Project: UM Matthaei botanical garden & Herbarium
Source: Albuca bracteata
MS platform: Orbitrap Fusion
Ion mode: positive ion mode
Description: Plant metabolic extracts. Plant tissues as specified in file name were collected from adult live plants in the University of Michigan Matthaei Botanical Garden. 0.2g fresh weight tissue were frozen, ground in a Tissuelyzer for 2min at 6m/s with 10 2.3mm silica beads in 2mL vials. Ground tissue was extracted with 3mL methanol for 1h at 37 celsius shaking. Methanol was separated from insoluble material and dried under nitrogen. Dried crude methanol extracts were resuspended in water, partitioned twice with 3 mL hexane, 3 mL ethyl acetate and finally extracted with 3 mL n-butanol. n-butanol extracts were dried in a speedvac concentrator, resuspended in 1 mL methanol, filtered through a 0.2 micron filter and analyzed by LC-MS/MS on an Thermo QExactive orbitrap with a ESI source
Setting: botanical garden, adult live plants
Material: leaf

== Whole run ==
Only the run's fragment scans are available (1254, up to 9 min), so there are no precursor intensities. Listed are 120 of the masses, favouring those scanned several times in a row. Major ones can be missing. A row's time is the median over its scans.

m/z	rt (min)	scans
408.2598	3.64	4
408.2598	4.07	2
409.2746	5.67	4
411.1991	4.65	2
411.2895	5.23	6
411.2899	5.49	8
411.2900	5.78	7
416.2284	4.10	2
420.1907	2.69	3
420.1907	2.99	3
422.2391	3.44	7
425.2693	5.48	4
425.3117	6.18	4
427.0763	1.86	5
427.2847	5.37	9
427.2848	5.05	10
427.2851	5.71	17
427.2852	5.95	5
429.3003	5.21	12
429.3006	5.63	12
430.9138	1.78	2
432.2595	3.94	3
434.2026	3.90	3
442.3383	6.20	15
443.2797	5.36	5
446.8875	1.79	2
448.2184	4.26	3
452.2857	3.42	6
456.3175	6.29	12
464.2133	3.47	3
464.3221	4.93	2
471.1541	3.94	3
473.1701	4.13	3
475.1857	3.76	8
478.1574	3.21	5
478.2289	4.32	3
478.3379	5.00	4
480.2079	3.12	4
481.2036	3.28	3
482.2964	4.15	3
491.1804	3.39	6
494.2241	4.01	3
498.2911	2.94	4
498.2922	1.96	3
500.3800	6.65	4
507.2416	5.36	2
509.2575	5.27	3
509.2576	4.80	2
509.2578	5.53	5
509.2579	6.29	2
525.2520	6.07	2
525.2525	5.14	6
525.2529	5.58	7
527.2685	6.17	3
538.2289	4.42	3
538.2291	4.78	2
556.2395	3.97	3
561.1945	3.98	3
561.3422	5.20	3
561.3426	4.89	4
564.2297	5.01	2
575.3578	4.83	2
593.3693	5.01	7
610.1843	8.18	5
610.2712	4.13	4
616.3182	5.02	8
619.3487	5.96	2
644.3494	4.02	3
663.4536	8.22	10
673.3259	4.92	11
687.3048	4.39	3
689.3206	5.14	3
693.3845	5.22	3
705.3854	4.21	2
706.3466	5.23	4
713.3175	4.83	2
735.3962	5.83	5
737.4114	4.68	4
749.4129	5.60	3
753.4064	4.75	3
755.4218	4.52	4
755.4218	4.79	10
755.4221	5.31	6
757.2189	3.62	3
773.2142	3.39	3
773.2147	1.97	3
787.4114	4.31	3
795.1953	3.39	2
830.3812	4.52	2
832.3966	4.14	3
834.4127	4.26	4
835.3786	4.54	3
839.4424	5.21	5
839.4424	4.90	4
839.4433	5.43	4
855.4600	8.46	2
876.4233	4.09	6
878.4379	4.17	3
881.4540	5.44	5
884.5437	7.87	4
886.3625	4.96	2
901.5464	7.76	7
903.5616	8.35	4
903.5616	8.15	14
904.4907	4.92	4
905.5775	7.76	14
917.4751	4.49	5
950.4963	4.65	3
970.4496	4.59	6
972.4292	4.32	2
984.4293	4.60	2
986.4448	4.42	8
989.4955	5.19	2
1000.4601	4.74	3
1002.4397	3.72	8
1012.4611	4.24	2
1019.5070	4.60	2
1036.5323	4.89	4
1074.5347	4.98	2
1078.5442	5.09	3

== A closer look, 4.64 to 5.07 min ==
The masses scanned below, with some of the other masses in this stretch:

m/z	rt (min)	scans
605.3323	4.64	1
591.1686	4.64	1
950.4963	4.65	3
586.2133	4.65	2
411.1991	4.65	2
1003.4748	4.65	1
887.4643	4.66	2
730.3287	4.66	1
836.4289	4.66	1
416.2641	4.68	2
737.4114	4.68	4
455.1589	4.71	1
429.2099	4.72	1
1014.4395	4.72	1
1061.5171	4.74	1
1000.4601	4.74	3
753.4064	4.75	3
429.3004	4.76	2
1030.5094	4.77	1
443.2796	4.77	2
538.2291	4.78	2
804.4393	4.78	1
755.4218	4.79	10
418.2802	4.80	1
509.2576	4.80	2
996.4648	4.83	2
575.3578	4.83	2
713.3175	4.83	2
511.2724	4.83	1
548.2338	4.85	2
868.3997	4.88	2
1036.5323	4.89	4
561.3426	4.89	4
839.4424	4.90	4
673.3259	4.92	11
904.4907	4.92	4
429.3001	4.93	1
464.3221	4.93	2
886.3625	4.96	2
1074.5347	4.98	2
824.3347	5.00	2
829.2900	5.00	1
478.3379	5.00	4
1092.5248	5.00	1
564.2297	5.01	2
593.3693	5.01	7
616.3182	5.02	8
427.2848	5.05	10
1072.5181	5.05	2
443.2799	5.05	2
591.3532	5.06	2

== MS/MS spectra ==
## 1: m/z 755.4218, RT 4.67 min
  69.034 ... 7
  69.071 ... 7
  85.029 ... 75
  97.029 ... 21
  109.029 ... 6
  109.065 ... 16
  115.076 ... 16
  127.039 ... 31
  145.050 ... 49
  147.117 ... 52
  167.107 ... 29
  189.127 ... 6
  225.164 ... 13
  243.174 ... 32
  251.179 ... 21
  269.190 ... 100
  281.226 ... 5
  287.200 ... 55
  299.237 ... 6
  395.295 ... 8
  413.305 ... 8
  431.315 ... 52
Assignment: Ion C39H63O14+, likely [M+H]+ of C39H62O14; structure open. Class: Steroids and steroid derivatives.
Possible structures for C39H62O14 [M+H]+ (probability): Pamaqueside, CC1CCC2(OC1)OC1CC3C4CCC5CC(OC6OC(CO)C(OC7OC(CO)C(O)C(O)C7O)C(O)C6O)CCC5(C)C4C(=O)CC3(C)C1C2C 0.42; none of these 0.58
Annotated peaks: 69.034 C4H5O+; 69.071 C5H9+; 85.029 C4H5O2+; 97.029 C5H5O2+; 109.029 C6H5O2+; 109.065 C7H9O+; 115.076 C6H11O2+; 127.039 C6H7O3+; 145.050 C6H9O4+; 147.117 C11H15+; 167.107 C10H15O2+; 189.127 C13H17O+; 225.164 C17H21+; 243.174 C17H23O+; 251.179 C19H23+; 269.190 C19H25O+; 281.226 C21H29+; 287.200 C19H27O2+; 299.237 C21H31O+; 395.295 C27H39O2+; 413.305 C27H41O3+; 431.315 C27H43O4+

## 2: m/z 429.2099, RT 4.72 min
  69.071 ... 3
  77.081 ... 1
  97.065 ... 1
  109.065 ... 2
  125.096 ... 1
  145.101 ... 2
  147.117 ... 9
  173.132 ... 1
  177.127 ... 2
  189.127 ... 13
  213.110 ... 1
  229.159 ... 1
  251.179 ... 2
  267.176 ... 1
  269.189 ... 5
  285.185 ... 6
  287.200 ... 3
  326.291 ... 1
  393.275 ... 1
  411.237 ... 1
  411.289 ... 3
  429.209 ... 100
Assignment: Low-mass fragments fit 173.132 C13H17+, 147.117 C11H15+, 145.101 C11H13+, 125.096 C8H13O+, 97.065 C6H9O+, 69.071 C5H9+. Tentative formulas, best first: C21H33O9+, score 0.11. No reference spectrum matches.

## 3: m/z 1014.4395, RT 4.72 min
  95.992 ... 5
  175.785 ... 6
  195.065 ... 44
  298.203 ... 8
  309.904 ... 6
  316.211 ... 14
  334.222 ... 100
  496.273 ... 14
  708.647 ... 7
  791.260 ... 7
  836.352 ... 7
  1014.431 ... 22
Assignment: Best ion formula, uncertain: C52H69O20+. The selected precursor is its M+1 isotope peak.

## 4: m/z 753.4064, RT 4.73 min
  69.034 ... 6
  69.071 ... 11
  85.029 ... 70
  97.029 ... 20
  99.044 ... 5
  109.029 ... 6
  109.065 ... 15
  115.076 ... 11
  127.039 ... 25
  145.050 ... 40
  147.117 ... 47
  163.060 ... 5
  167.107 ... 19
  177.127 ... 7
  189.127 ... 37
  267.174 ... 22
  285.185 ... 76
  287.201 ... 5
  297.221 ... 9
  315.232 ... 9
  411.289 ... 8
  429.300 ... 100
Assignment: Ion formula C39H61O14+; adduct and structure open. Class: Steroids and steroid derivatives.
Annotated peaks: 69.034 C4H5O+; 69.071 C5H9+; 85.029 C4H5O2+; 97.029 C5H5O2+; 99.044 C5H7O2+; 109.029 C6H5O2+; 109.065 C7H9O+; 115.076 C6H11O2+; 127.039 C6H7O3+; 145.050 C6H9O4+; 147.117 C11H15+; 163.060 C6H11O5+; 167.107 C10H15O2+; 177.127 C12H17O+; 189.127 C13H17O+; 267.174 C19H23O+; 285.185 C19H25O2+; 287.201 C19H27O2+; 297.221 C21H29O+; 315.232 C21H31O2+; 411.289 C27H39O3+; 429.300 C27H41O4+

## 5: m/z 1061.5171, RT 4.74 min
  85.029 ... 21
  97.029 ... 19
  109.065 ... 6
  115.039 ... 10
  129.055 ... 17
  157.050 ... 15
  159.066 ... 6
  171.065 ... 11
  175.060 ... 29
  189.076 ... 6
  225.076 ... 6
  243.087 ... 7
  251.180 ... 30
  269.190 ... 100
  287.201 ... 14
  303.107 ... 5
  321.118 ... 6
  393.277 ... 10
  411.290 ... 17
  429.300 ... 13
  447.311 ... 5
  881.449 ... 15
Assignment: Best ion formula, uncertain: C51H81O23+. Class: Steroids and steroid derivatives.
Annotated peaks: 85.029 C4H5O2+; 97.029 C5H5O2+; 109.065 C7H9O+; 115.039 C5H7O3+; 129.055 C6H9O3+; 157.050 C7H9O4+; 159.066 C7H11O4+; 171.065 C8H11O4+; 175.060 C7H11O5+; 189.076 C8H13O5+; 225.076 C11H13O5+; 243.087 C11H15O6+; 251.180 C19H23+; 269.190 C19H25O+; 287.201 C19H27O2+; 303.107 C13H19O8+; 321.118 C13H21O9+; 411.290 C27H39O3+; 429.300 C27H41O4+; 447.311 C27H43O5+; 881.449 C45H69O17+ loss of C6H12O6

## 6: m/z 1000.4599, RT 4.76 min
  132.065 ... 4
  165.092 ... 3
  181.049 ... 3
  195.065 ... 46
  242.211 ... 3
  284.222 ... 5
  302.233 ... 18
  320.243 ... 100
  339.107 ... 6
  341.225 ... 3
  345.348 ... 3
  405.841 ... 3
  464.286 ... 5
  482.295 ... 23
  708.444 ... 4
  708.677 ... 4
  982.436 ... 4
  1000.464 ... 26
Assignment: Best ion formula, uncertain: C50H70N3O18+. Another ion of the same compound would help confirm this.
Annotated peaks: 132.065 C5H10NO3+; 195.065 C10H11O4+; 284.222 C16H30NO3+; 302.233 C16H32NO4+; 320.243 C16H34NO5+; 339.107 C16H19O8+; 464.286 C22H42NO9+; 482.295 C22H44NO10+; 1000.464 C50H70N3O18+ (precursor)

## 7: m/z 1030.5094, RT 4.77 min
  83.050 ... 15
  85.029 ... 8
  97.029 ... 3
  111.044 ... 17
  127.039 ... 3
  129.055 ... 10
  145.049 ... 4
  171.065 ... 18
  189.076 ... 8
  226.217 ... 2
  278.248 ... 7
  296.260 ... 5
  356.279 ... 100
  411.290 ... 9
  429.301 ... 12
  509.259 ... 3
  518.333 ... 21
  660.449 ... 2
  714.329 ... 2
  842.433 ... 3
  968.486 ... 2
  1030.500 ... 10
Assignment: Ion C46H80NO24+, likely [2M+NH4]+ of C23H38O12; structure open. Another ion of the same compound would help confirm this.
Annotated peaks: 83.050 C5H7O+; 85.029 C4H5O2+; 111.044 C6H7O2+; 129.055 C6H9O3+; 171.065 C8H11O4+; 189.076 C8H13O5+; 278.248 C18H32NO+; 296.260 C18H34NO2+; 356.279 C20H38NO4+; 411.290 C27H39O3+; 429.301 C27H41O4+; 518.333 C26H48NO9+; 1030.500 C46H80NO24+ (precursor)

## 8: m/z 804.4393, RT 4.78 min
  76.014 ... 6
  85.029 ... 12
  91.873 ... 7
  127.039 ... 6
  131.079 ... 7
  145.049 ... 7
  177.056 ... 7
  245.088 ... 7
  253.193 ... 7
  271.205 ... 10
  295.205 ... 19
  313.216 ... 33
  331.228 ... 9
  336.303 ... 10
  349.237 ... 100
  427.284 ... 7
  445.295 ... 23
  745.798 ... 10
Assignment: Best ion formula, uncertain: C39H66NO16+.
Possible structures for C39H62O16 [M+NH4]+ (probability): C=C(CCC1(O)OC2CC3C4CC=C5CC(O)C(O)C(OC6OC(CO)C(O)C(O)C6O)C5(C)C4CCC3(C)C2C1C)COC1OC(CO)C(O)C(O)C1O 0.12; none of these 0.88
Annotated peaks: 85.029 C4H5O2+; 127.039 C6H7O3+; 177.056 C10H9O3+; 245.088 C7H17O9+; 271.205 C19H27O+; 295.205 C21H27O+; 313.216 C21H29O2+; 331.228 C21H31O3+; 349.237 C21H33O4+; 427.284 C27H39O4+; 445.295 C27H41O5+

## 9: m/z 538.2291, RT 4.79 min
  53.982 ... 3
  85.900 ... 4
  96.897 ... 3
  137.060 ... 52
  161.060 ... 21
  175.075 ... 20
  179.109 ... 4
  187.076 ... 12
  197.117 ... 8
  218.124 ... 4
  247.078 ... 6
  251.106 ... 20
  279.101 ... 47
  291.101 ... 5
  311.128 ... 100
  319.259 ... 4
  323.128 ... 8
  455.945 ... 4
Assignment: Tentatively Dehydrodiconiferyl alcohol 4-O-beta-D-glucopyranoside, COc1cc(C2Oc3c(OC)cc(C=CCO)cc3C2CO)ccc1OC1OC(CO)C(O)C(O)C1O or a related isomer (C26H32O11, [M+NH4]+). Class: 2-arylbenzofuran flavonoids.
Annotated peaks: 137.060 C8H9O2+; 161.060 C10H9O2+; 175.075 C11H11O2+; 187.076 C12H11O2+; 197.117 C11H17O3+; 251.106 C17H15O2+; 279.101 C18H15O3+; 291.101 C19H15O3+; 311.128 C19H19O4+

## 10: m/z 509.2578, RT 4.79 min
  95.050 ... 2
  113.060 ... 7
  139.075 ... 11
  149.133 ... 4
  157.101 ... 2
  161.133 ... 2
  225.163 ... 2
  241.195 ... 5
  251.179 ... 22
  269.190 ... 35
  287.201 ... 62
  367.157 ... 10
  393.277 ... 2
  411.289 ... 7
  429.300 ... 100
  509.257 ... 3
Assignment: Ion C27H41O7S+, likely [M+H]+ of C27H40O7S; structure open.
Possible structures for C27H40O7S [M+H]+ (probability): C=C1CCC2(OC1)OC1CC3C4CC=C5CC(O)CC(OS(=O)(=O)O)C5(C)C4CCC3(C)C1C2C (in silico) 0.09; C=C1CCC2(OC1)OC1CC3C4CC=C5CC(OS(=O)(=O)O)CC(O)C5(C)C4CCC3(C)C1C2C (in silico) 0.04; none of these 0.87
Annotated peaks: 113.060 C6H9O2+; 139.075 C8H11O2+; 149.133 C11H17+; 241.195 C18H25+; 251.179 C19H23+; 269.190 C19H25O+; 287.201 C19H27O2+; 367.157 C19H27O5S+ loss of C8H14O2; 411.289 C27H39O3+ loss of H2O4S; 429.300 C27H41O4+ loss of SO3; 509.257 C27H41O7S+ (precursor)

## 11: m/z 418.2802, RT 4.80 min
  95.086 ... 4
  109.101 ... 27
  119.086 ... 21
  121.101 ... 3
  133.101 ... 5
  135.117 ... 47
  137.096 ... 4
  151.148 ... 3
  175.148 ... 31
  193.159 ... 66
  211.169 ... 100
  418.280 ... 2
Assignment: Ion C21H40NO7+, likely [M+NH4]+ of C21H36O7; structure open.
Annotated peaks: 95.086 C7H11+; 109.101 C8H13+; 119.086 C9H11+; 133.101 C10H13+; 135.117 C10H15+; 137.096 C9H13O+; 175.148 C13H19+; 193.159 C13H21O+; 211.169 C13H23O2+; 418.280 C21H40NO7+ (precursor)

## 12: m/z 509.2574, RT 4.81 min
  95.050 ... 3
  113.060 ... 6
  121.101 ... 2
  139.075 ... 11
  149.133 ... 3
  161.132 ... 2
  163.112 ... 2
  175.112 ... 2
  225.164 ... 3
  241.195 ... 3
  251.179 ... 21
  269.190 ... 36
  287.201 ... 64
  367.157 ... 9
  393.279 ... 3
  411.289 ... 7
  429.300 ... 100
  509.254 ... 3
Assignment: Ion C27H41O7S+, likely [M+H]+ of C27H40O7S; structure open.
Possible structures for C27H40O7S [M+H]+ (probability): C=C1CCC2(OC1)OC1CC3C4CC=C5CC(O)CC(OS(=O)(=O)O)C5(C)C4CCC3(C)C1C2C (in silico) 0.09; C=C1CCC2(OC1)OC1CC3C4CC=C5CC(OS(=O)(=O)O)CC(O)C5(C)C4CCC3(C)C1C2C (in silico) 0.04; none of these 0.87
Annotated peaks: 113.060 C6H9O2+; 139.075 C8H11O2+; 251.179 C19H23+; 269.190 C19H25O+; 287.201 C19H27O2+; 367.157 C19H27O5S+ loss of C8H14O2; 411.289 C27H39O3+ loss of H2O4S; 429.300 C27H41O4+ loss of SO3; 509.254 C27H41O7S+ (precursor)

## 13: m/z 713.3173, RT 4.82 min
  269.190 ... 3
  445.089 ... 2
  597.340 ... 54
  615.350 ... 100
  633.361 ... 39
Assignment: Ion C33H54NaO13S+, likely [M+Na]+ of C33H54O13S; structure open. Class: Steroids and steroid derivatives.
Annotated peaks: 615.350 C33H52NaO9+ loss of H2O4S; 633.361 C33H54NaO10+ loss of SO3

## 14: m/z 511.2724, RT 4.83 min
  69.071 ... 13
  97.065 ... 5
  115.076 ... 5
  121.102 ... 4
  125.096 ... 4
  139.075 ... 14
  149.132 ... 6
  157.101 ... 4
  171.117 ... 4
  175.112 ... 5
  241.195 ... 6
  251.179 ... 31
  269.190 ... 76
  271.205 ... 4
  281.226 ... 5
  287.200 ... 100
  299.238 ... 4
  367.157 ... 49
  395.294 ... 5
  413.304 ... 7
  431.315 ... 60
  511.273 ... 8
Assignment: Tentatively CC1CCC2(OC1)OC1CC3C4CC=C5CC(O)CC(OS(=O)(=O)O)C5(C)C4CCC3(C)C1C2C or a related isomer (C27H42O7S, [M+H]+). Class: Steroids and steroid derivatives.
Annotated peaks: 69.071 C5H9+; 97.065 C6H9O+; 115.076 C6H11O2+; 121.102 C9H13+; 125.096 C8H13O+; 139.075 C8H11O2+; 149.132 C11H17+; 175.112 C12H15O+; 241.195 C18H25+; 251.179 C19H23+; 269.190 C19H25O+; 281.226 C21H29+; 287.200 C19H27O2+; 299.238 C21H31O+; 367.157 C19H27O5S+ loss of C8H16O2; 413.304 C27H41O3+ loss of H2O4S; 431.315 C27H43O4+ loss of SO3; 511.273 C27H43O7S+ (precursor)

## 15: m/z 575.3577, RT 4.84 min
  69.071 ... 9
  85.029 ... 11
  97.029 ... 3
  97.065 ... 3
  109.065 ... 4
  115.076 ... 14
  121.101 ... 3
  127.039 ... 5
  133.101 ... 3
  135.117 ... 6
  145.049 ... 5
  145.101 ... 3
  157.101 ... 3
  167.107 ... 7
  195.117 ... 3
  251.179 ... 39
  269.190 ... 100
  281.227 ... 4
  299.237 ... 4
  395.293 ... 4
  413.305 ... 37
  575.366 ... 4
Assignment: Ion formula C33H51O8+; adduct and structure open. Class: Steroids and steroid derivatives.
Annotated peaks: 69.071 C5H9+; 85.029 C4H5O2+; 115.076 C6H11O2+; 127.039 C6H7O3+; 135.117 C10H15+; 145.049 C6H9O4+; 167.107 C10H15O2+; 251.179 C19H23+; 269.190 C19H25O+; 281.227 C21H29+; 299.237 C21H31O+; 395.293 C27H39O2+ loss of C6H12O6; 413.305 C27H41O3+ loss of C6H10O5

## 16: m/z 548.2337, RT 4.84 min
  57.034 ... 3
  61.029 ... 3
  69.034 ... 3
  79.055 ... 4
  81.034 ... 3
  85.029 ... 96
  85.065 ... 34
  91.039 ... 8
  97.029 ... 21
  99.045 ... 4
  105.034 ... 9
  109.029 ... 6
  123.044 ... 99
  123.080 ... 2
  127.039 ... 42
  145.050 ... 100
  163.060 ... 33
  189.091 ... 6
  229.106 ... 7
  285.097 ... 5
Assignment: Level 3: related to the [M+NH4]+ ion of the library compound, C=CCc1ccc(OC2OC(COC3OC(CO)C(O)C(O)C3O)C(O)C(O)C2O)c(O)c1, with +C3H4O (+56.0262 Da). 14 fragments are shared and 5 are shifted. Ion C24H38NO13+, neutral C24H34O13. The link is tentative.
Annotated peaks: 57.034 C3H5O+; 61.029 C2H5O2+; 69.034 C4H5O+; 79.055 C6H7+; 81.034 C5H5O+; 85.029 C4H5O2+; 91.039 C3H7O3+; 97.029 C5H5O2+; 99.045 C5H7O2+; 105.034 C7H5O+; 109.029 C6H5O2+; 123.044 C7H7O2+; 123.080 C8H11O+; 127.039 C6H7O3+; 145.050 C6H9O4+; 163.060 C6H11O5+; 189.091 C12H13O2+

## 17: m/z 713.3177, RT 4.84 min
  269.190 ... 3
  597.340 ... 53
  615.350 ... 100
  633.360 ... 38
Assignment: Ion C33H54NaO13S+, likely [M+Na]+ of C33H54O13S; structure open. Class: Steroids and steroid derivatives.
Annotated peaks: 615.350 C33H52NaO9+ loss of H2O4S; 633.360 C33H54NaO10+ loss of SO3

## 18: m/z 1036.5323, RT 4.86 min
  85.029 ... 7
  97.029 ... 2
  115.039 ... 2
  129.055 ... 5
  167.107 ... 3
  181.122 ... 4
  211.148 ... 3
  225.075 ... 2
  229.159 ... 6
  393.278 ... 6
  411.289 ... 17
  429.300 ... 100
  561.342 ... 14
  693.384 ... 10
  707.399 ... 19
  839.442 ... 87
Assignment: Tentatively C=C(CCC1(O)OC2CC3C4CC=C5CC(O)CC(OC6OCC(O)C(OC7OCC(O)C(O)C7O)C6OC6OC(C)C(O)C(O)C6O)C5(C)C4CCC3(C)C2C1C)COC1OC(CO)C(O)C(O)C1O or a related isomer (C49H78O22, [M+NH4]+). Class: Steroids and steroid derivatives.
Annotated peaks: 85.029 C4H5O2+; 129.055 C6H9O3+; 181.122 C11H17O2+; 229.159 C16H21O+; 393.278 C27H37O2+; 411.289 C27H39O3+; 429.300 C27H41O4+; 693.384 C37H57O12+; 707.399 C38H59O12+; 839.442 C43H67O16+ loss of C6H15NO6

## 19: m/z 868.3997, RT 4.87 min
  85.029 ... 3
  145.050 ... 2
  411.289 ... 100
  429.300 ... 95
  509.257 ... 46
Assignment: Ion C39H66NO18S+, likely [M+NH4]+ of C39H62O18S; structure open. Class: Steroids and steroid derivatives.
Annotated peaks: 411.289 C27H39O3+; 429.300 C27H41O4+

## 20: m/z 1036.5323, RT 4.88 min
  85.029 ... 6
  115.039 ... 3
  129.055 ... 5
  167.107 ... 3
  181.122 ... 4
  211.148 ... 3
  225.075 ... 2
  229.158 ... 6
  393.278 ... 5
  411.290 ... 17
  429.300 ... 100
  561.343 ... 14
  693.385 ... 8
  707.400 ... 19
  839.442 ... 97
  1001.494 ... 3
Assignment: Tentatively C=C(CCC1(O)OC2CC3C4CC=C5CC(O)CC(OC6OCC(O)C(OC7OCC(O)C(O)C7O)C6OC6OC(C)C(O)C(O)C6O)C5(C)C4CCC3(C)C2C1C)COC1OC(CO)C(O)C(O)C1O or a related isomer (C49H78O22, [M+NH4]+).
Annotated peaks: 85.029 C4H5O2+; 129.055 C6H9O3+; 181.122 C11H17O2+; 229.158 C16H21O+; 393.278 C27H37O2+; 411.290 C27H39O3+; 429.300 C27H41O4+; 693.385 C37H57O12+; 707.400 C38H59O12+; 839.442 C43H67O16+ loss of C6H15NO6

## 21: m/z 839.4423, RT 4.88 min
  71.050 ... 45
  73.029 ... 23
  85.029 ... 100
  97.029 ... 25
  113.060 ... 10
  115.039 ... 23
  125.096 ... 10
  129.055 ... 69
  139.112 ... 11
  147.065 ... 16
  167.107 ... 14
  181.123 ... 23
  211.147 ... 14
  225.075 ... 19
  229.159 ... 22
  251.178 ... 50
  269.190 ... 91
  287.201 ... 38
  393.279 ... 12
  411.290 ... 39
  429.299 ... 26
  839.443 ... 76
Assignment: Ion C43H67O16+, likely [M+H]+ of C43H66O16; structure open. Class: Steroids and steroid derivatives.
Annotated peaks: 71.050 C4H7O+; 73.029 C3H5O2+; 85.029 C4H5O2+; 97.029 C5H5O2+; 113.060 C6H9O2+; 115.039 C5H7O3+; 125.096 C8H13O+; 129.055 C6H9O3+; 139.112 C9H15O+; 147.065 C6H11O4+; 167.107 C10H15O2+; 181.123 C11H17O2+; 211.147 C16H19+; 225.075 C11H13O5+; 229.159 C16H21O+; 269.190 C19H25O+; 287.201 C19H27O2+; 393.279 C27H37O2+; 411.290 C27H39O3+; 429.299 C27H41O4+; 839.443 C43H67O16+ (precursor)

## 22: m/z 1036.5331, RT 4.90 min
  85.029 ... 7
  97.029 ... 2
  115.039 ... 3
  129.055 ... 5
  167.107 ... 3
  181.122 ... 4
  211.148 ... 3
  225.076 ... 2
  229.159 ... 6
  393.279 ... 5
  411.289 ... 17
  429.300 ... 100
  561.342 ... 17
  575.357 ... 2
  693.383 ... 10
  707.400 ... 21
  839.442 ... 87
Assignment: Tentatively C=C(CCC1(O)OC2CC3C4CC=C5CC(O)CC(OC6OCC(O)C(OC7OCC(O)C(O)C7O)C6OC6OC(C)C(O)C(O)C6O)C5(C)C4CCC3(C)C2C1C)COC1OC(CO)C(O)C(O)C1O or a related isomer (C49H78O22, [M+NH4]+). Class: Steroids and steroid derivatives.
Annotated peaks: 85.029 C4H5O2+; 129.055 C6H9O3+; 229.159 C16H21O+; 393.279 C27H37O2+; 411.289 C27H39O3+; 429.300 C27H41O4+; 693.383 C37H57O12+; 707.400 C38H59O12+; 839.442 C43H67O16+ loss of C6H15NO6

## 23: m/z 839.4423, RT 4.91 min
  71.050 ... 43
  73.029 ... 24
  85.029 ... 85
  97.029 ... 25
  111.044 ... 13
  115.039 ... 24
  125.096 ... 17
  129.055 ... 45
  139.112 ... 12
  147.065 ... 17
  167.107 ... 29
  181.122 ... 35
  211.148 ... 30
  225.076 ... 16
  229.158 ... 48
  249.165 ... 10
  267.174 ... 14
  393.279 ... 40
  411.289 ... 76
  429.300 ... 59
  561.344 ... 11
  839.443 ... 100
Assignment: Ion C43H67O16+, likely [M+H]+ of C43H66O16; structure open. Class: Steroids and steroid derivatives.
Annotated peaks: 71.050 C4H7O+; 73.029 C3H5O2+; 85.029 C4H5O2+; 97.029 C5H5O2+; 111.044 C6H7O2+; 115.039 C5H7O3+; 125.096 C8H13O+; 129.055 C6H9O3+; 139.112 C9H15O+; 147.065 C6H11O4+; 167.107 C10H15O2+; 181.122 C11H17O2+; 211.148 C16H19+; 225.076 C11H13O5+; 229.158 C16H21O+; 249.165 C19H21+; 267.174 C19H23O+; 393.279 C27H37O2+; 411.289 C27H39O3+; 429.300 C27H41O4+; 561.344 C32H49O8+; 839.443 C43H67O16+ (precursor)

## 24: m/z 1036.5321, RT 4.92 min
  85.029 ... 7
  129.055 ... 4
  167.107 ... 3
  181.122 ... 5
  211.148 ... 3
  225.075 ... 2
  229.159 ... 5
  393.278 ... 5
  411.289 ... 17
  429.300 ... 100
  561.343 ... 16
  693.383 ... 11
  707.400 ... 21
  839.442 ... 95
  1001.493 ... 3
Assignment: Tentatively C=C(CCC1(O)OC2CC3C4CC=C5CC(O)CC(OC6OCC(O)C(OC7OCC(O)C(O)C7O)C6OC6OC(C)C(O)C(O)C6O)C5(C)C4CCC3(C)C2C1C)COC1OC(CO)C(O)C(O)C1O or a related isomer (C49H78O22, [M+NH4]+). Class: Steroids and steroid derivatives.
Annotated peaks: 85.029 C4H5O2+; 181.122 C11H17O2+; 229.159 C16H21O+; 393.278 C27H37O2+; 411.289 C27H39O3+; 429.300 C27H41O4+; 693.383 C37H57O12+; 707.400 C38H59O12+; 839.442 C43H67O16+ loss of C6H15NO6

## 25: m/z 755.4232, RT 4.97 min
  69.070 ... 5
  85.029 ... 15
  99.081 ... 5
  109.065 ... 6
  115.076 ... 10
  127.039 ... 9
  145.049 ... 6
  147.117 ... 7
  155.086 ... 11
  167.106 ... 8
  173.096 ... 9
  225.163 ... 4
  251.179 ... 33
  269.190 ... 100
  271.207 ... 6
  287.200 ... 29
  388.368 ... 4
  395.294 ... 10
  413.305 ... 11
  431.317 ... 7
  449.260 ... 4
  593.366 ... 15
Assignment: Ion formula C39H63O14+; adduct and structure open.
Annotated peaks: 69.070 C5H9+; 85.029 C4H5O2+; 99.081 C6H11O+; 109.065 C7H9O+; 115.076 C6H11O2+; 127.039 C6H7O3+; 145.049 C6H9O4+; 147.117 C11H15+; 155.086 C12H11+; 167.106 C10H15O2+; 173.096 C12H13O+; 225.163 C17H21+; 251.179 C19H23+; 269.190 C19H25O+; 271.207 C19H27O+; 287.200 C19H27O2+; 395.294 C27H39O2+; 413.305 C27H41O3+; 431.317 C27H43O4+; 593.366 C33H53O9+ loss of C6H10O5

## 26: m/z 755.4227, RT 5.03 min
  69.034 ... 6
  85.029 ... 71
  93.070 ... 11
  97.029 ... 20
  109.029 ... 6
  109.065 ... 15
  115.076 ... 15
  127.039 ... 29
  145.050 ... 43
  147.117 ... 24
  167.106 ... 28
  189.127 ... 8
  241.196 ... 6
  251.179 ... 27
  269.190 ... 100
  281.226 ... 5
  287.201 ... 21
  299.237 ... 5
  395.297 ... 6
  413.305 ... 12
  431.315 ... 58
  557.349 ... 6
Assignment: Ion C39H63O14+, likely [M+H]+ of C39H62O14; structure open. Class: Steroids and steroid derivatives.
Possible structures for C39H62O14 [M+H]+ (probability): Pamaqueside, CC1CCC2(OC1)OC1CC3C4CCC5CC(OC6OC(CO)C(OC7OC(CO)C(O)C(O)C7O)C(O)C6O)CCC5(C)C4C(=O)CC3(C)C1C2C 0.42; none of these 0.58
Annotated peaks: 69.034 C4H5O+; 85.029 C4H5O2+; 93.070 C7H9+; 97.029 C5H5O2+; 109.029 C6H5O2+; 109.065 C7H9O+; 115.076 C6H11O2+; 127.039 C6H7O3+; 145.050 C6H9O4+; 147.117 C11H15+; 167.106 C10H15O2+; 189.127 C13H17O+; 241.196 C18H25+; 251.179 C19H23+; 269.190 C19H25O+; 281.226 C21H29+; 287.201 C19H27O2+; 299.237 C21H31O+; 413.305 C27H41O3+; 431.315 C27H43O4+; 557.349 C33H49O7+ loss of C6H14O7

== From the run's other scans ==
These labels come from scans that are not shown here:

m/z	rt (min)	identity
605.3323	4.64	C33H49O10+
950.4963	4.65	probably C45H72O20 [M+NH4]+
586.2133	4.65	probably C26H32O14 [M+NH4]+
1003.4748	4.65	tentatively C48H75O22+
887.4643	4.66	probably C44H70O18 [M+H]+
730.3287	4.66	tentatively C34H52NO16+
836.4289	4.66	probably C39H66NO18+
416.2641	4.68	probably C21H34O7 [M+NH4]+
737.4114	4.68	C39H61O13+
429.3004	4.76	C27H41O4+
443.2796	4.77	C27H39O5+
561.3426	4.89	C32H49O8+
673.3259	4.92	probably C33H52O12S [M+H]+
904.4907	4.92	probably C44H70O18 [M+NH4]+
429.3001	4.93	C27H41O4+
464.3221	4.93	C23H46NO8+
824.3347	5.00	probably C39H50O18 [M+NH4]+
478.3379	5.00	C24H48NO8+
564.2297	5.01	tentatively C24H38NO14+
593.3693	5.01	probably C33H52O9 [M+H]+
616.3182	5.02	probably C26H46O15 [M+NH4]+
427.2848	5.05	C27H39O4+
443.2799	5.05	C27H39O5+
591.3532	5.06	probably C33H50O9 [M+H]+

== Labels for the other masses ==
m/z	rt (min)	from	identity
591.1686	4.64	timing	probably [M+Na]+ of the molecule that gives 586.2133 (C26H32O14)
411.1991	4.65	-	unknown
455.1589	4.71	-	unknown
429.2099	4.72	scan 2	unknown
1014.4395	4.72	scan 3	perhaps an isotope peak of C52H69O20+
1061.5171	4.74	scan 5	tentatively C51H81O23+
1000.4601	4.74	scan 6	tentatively C50H70N3O18+
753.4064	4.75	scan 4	C39H61O14+
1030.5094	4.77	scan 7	probably C23H38O12 [2M+NH4]+
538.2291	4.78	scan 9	tentatively Dehydrodiconiferyl alcohol 4-O-beta-D-glucopyranoside or an isomer, C26H32O11 [M+NH4]+
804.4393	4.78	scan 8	tentatively C39H66NO16+
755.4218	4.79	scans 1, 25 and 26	probably C39H62O14 [M+H]+
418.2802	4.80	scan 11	probably C21H36O7 [M+NH4]+
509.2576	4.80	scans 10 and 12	probably C27H40O7S [M+H]+
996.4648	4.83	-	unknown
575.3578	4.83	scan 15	C33H51O8+
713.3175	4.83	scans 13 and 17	probably C33H54O13S [M+Na]+
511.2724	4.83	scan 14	tentatively CC1CCC2(OC1)OC1CC3C4CC=C5CC(O)CC(OS(=O)(=O)O)C5(C)C4CCC3(C)C1C2C or an isomer, C27H42O7S [M+H]+
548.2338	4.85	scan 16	probably C24H34O13 [M+NH4]+
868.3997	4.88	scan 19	probably C39H62O18S [M+NH4]+
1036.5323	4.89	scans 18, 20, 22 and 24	tentatively C=C(CCC1(O)OC2CC3C4CC=C5CC(O)CC(OC6OCC(O)C(OC7OCC(O)C(O)C7O)C6OC6OC(C)C(O)C(O)C6O)C5(C)C4CCC3(C)C2C1C)COC1OC(CO)C(O)C(O)C1O or an isomer, C49H78O22 [M+NH4]+
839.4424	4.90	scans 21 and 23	probably C43H66O16 [M+H]+
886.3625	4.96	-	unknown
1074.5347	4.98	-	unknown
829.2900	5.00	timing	probably [M+Na]+ of the molecule that gives 824.3347 (C39H50O18)
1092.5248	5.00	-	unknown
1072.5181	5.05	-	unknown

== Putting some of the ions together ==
- At 4.65 min, 2 masses probably come from one molecule, C26H32O14: 586.2133 [M+NH4]+ and 591.1686 [M+Na]+.
- At 5.00 min, 2 masses probably come from one molecule, C39H50O18: 824.3347 [M+NH4]+ and 829.2900 [M+Na]+.